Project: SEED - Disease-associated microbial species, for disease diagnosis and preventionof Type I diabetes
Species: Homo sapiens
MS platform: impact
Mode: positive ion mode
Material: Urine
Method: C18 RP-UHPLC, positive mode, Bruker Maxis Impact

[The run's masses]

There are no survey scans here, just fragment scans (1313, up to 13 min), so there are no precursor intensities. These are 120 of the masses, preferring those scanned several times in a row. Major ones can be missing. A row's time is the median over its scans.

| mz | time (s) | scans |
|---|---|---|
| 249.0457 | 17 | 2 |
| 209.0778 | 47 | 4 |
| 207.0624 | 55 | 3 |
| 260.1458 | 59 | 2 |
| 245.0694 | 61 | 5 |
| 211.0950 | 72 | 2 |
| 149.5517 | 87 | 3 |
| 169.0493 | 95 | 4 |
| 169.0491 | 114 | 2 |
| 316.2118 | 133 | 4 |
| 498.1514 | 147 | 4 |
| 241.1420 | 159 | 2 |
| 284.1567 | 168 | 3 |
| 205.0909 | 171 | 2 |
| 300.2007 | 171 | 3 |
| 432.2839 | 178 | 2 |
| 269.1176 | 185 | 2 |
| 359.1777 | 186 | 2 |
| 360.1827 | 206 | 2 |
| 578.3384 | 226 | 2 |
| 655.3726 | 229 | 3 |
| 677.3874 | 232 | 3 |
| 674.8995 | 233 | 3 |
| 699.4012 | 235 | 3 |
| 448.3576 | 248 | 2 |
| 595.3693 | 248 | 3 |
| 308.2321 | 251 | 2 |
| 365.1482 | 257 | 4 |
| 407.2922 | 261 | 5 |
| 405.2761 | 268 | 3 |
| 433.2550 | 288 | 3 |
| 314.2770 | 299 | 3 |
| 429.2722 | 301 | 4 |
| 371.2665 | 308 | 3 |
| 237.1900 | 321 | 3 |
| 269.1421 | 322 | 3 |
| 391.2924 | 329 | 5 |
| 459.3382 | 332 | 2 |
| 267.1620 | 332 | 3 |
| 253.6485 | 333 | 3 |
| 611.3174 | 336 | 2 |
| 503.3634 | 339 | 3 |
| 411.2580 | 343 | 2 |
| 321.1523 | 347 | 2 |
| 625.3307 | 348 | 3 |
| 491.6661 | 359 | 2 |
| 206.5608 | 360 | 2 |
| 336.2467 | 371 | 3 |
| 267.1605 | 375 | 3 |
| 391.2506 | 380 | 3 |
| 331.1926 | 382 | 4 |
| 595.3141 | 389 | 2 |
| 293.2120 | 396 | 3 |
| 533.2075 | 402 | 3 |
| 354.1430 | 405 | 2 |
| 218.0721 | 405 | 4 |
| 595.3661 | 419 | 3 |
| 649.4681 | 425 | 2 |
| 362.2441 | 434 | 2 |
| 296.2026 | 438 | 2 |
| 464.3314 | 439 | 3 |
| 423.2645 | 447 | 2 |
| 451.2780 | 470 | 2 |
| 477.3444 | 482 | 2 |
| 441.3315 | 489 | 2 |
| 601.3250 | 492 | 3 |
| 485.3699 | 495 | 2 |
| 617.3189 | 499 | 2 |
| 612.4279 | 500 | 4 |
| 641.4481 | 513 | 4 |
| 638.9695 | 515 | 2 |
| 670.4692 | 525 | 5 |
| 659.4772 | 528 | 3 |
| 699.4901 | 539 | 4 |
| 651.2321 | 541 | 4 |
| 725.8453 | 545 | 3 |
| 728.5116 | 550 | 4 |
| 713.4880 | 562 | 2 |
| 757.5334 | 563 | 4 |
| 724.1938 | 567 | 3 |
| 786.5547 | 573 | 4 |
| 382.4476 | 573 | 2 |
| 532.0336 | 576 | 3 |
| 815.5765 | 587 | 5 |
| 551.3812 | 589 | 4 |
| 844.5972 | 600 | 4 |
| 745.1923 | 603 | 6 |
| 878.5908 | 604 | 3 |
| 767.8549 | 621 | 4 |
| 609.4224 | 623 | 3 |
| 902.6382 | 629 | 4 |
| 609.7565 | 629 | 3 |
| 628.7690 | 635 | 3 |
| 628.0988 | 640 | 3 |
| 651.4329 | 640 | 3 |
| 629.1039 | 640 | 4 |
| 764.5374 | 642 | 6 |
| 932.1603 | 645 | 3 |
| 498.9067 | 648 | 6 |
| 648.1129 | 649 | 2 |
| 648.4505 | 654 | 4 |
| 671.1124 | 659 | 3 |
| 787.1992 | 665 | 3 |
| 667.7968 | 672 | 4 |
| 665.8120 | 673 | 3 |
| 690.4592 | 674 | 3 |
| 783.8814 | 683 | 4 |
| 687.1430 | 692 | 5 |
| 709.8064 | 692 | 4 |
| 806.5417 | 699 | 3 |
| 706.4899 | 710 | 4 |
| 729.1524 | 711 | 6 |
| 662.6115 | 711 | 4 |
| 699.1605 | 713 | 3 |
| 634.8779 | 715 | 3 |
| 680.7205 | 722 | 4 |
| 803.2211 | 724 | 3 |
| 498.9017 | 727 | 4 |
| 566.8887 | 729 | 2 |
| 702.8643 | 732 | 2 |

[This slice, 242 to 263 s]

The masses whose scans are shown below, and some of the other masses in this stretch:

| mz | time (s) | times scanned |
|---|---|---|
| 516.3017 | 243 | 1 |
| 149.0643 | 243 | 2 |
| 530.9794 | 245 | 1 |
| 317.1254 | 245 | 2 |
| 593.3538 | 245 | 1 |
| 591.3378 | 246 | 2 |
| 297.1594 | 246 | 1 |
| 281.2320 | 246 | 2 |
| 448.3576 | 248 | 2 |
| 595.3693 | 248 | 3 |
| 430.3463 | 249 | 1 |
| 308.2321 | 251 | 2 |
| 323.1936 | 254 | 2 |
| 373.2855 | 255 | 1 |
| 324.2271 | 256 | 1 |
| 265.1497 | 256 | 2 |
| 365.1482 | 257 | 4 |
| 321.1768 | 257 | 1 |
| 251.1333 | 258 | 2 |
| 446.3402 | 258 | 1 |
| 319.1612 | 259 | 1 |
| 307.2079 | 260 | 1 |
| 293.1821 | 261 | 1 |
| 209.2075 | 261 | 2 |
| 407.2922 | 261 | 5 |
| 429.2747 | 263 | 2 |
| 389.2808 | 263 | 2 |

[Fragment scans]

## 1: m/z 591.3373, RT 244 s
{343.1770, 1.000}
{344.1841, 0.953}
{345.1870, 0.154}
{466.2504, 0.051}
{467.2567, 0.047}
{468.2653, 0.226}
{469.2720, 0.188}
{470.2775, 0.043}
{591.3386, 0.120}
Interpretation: Tentative composition C28H48N4NaO8+. Confidence 0.88. Class: Carboxylic acids and derivatives. This ion alone may not settle the call.

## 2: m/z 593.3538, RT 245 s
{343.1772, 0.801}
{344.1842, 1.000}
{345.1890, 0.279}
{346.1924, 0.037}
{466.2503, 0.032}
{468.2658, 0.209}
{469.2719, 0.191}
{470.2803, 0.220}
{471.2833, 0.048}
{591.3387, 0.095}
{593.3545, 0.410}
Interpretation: Tentative composition C30H49N4O8+. This ion alone may not settle the call. Confidence 0.60.
Fragment ions:
  593.3545: precursor
  470.2803: C24H40NO8+
  469.2719: C27H37N2O5+
  468.2658: C23H38N3O7+

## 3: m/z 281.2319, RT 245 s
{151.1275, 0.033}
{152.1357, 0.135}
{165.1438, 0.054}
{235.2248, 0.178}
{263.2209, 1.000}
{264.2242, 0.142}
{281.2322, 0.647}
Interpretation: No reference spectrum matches. Ranked ion formulas (unconfirmed): C15H29N4O+ 0.13. Precursor loses H2O to 263.2209, CH2O2 to 235.2248.

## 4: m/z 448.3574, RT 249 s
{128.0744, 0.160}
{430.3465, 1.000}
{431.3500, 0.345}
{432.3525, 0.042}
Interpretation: Tentative composition C26H46N3O3+. A better scan would help confirm this. Confidence 0.65.
Fragment ions:
  430.3465: C26H44N3O2+

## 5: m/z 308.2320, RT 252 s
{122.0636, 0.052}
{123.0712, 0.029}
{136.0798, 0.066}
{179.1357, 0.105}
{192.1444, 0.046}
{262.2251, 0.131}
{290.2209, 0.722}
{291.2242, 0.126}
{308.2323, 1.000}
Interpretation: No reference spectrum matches. Ranked ion formulas (unconfirmed): C17H30N3O2+ 0.53. The first would be C17H29N3O2 as [M+H]+. Assuming C17H30N3O2+: fragments: 290.2209 C17H28N3O+, 262.2251 C16H28N3+. Precursor loses H2O to 290.2209, CH2O2 to 262.2251.

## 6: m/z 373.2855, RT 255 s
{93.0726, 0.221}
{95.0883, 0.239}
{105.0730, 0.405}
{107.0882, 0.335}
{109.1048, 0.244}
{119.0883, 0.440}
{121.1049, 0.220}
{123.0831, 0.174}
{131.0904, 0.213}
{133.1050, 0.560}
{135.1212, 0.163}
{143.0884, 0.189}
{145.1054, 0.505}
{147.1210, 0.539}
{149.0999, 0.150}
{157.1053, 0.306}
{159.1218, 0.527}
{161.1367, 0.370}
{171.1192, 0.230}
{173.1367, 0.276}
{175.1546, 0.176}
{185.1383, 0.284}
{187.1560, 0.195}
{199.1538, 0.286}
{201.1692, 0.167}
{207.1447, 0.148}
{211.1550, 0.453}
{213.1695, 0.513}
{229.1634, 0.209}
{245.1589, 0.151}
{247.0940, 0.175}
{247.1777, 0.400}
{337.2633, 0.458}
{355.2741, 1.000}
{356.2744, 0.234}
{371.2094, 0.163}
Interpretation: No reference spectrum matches. Formula: undetermined. Precursor loses H2O to 355.2741, 2 H2O to 337.2633.

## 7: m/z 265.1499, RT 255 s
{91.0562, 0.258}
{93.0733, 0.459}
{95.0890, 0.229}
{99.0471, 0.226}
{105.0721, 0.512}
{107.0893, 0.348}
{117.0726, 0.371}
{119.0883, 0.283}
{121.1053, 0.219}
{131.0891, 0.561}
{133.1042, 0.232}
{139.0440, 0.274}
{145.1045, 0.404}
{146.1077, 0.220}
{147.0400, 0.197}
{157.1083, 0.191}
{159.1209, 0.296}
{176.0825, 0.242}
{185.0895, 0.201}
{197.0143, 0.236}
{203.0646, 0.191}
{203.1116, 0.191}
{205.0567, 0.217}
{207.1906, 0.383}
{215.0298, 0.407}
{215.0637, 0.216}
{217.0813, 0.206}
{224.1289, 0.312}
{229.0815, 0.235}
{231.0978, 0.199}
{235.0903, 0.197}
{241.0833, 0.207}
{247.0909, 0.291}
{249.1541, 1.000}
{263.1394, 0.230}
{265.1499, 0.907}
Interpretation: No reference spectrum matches. Ranked ion formulas (unconfirmed): C12H25O4S+ 0.10.

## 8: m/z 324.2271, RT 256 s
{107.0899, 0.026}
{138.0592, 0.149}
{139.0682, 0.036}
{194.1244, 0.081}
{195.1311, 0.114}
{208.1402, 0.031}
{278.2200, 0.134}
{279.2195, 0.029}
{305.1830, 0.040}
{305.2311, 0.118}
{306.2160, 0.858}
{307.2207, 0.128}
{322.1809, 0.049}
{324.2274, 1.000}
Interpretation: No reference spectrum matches. Formula: undetermined. Precursor loses H2O to 306.2160, CH2O2 to 278.2200.

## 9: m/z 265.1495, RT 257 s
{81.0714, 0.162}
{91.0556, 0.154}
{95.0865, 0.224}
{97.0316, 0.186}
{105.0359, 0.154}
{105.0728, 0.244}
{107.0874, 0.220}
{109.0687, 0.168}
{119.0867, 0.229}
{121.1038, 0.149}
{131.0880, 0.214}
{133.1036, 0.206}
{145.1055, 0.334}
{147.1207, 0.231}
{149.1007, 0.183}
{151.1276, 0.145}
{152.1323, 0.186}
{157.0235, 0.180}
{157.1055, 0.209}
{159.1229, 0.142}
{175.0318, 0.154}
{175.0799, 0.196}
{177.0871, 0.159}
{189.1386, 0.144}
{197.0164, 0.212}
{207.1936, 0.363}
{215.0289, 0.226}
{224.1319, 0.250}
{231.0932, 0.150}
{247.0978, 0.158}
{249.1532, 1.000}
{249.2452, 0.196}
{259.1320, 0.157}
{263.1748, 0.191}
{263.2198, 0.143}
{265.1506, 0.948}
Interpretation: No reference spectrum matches. Formula: undetermined. Small ions: 107.0874 C8H11+, 95.0865 C7H11+, 81.0714 C6H9+.

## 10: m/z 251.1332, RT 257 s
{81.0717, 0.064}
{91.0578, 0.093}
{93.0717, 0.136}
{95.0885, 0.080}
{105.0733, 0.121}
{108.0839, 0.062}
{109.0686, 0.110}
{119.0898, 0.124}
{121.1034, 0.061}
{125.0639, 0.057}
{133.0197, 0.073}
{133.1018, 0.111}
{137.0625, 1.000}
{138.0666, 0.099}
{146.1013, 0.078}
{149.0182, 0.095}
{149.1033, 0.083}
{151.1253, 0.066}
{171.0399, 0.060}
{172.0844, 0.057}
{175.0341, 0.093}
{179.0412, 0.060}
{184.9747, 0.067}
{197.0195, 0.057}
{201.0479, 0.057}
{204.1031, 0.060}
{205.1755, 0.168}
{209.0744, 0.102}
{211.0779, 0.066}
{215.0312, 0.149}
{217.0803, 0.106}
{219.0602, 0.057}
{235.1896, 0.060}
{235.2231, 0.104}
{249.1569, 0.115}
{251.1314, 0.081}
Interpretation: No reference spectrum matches. Formula: undetermined. Precursor loses C5H8O4 to 119.0898, C6H10O4 to 105.0733. Small ions: 93.0717 C7H9+, 81.0717 C6H9+.

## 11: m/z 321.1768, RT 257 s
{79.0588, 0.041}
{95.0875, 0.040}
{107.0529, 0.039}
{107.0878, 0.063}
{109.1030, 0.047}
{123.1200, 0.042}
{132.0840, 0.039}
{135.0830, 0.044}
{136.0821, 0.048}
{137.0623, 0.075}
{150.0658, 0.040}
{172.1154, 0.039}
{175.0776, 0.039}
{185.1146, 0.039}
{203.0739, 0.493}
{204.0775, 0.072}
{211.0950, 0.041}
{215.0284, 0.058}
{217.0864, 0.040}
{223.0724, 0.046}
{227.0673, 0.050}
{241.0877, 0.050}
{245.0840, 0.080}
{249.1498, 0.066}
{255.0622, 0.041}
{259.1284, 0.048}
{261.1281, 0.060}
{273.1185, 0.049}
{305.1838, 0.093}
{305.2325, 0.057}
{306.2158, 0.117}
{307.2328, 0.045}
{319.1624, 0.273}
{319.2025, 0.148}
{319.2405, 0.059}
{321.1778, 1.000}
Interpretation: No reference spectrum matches. Formula: undetermined. Small ions: 109.1030 C8H13+, 95.0875 C7H11+.

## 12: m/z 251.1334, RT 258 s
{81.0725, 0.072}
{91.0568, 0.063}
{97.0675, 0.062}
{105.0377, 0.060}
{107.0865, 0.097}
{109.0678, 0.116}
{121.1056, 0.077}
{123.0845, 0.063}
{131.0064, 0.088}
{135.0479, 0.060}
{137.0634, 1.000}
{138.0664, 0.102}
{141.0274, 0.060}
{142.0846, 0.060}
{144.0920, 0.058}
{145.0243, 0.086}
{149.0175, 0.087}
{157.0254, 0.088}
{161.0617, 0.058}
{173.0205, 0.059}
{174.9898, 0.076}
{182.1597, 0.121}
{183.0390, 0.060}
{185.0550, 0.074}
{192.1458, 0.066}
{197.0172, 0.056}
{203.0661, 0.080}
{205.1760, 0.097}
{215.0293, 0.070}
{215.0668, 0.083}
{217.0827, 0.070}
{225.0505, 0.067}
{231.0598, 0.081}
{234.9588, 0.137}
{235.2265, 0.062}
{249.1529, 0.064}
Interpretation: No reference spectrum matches. Formula: undetermined. Small ions: 107.0865 C8H11+.

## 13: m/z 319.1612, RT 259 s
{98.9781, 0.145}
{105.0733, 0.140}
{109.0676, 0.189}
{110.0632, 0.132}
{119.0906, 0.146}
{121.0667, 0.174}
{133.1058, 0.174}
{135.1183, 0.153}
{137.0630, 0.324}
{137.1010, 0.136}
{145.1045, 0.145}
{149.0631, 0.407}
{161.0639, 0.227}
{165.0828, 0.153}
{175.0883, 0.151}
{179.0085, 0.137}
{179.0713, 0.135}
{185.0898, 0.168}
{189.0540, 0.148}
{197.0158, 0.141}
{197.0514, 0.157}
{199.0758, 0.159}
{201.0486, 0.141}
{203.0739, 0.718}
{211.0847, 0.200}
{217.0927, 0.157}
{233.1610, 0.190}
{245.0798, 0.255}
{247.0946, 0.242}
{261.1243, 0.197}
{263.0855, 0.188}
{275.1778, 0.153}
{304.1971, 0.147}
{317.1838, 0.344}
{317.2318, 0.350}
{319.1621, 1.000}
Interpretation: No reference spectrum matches. Formula: undetermined. Precursor loses C3H2O3 to 233.1610. Small ions: 135.1183 C10H15+.

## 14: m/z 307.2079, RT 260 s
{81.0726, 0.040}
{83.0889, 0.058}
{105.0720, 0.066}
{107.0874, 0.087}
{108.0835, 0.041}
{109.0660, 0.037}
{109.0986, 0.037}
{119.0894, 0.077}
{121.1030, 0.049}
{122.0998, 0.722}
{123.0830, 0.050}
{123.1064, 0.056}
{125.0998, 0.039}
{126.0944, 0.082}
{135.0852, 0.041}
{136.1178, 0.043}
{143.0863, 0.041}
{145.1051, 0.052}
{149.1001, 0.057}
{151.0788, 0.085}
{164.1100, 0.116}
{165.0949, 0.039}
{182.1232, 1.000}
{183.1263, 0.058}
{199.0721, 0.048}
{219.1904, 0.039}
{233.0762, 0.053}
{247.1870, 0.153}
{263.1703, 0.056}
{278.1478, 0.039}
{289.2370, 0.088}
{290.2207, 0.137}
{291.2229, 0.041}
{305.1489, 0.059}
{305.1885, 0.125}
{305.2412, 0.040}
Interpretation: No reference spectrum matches. Formula: undetermined. Precursor loses C2H4O2 to 247.1870. Small ions: 107.0874 C8H11+.

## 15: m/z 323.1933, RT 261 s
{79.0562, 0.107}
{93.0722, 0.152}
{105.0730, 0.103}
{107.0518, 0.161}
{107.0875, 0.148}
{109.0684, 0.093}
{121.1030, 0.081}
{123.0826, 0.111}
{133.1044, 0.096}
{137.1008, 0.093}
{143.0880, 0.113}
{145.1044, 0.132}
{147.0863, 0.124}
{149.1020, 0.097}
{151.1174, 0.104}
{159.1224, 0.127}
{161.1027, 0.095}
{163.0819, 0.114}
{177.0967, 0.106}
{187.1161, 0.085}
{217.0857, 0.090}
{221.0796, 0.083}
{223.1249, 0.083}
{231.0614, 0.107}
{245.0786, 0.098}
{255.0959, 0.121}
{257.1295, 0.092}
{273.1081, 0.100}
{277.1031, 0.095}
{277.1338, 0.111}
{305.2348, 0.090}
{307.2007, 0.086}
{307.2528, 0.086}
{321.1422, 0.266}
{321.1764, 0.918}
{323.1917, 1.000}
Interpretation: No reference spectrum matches. Formula: undetermined. Small ions: 121.1030 C9H13+, 107.0875 C8H11+, 79.0562 C6H7+.

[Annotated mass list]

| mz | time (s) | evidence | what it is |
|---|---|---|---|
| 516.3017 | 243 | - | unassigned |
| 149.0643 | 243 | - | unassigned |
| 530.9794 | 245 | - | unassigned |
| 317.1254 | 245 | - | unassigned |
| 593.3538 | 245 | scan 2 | tentatively C30H49N4O8+ |
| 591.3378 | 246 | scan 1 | tentatively C28H48N4NaO8+ |
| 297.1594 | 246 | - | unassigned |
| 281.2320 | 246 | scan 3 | unassigned |
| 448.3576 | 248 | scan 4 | tentatively C26H46N3O3+ |
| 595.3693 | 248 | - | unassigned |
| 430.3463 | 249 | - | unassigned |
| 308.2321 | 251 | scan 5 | unassigned |
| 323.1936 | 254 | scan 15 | unassigned |
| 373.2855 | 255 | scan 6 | unassigned |
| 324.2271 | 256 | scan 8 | unassigned |
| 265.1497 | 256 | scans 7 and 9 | unassigned |
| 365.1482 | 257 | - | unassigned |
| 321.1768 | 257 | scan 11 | unassigned |
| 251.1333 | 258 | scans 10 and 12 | unassigned |
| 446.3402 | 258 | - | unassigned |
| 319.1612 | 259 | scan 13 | unassigned |
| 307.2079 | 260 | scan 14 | unassigned |
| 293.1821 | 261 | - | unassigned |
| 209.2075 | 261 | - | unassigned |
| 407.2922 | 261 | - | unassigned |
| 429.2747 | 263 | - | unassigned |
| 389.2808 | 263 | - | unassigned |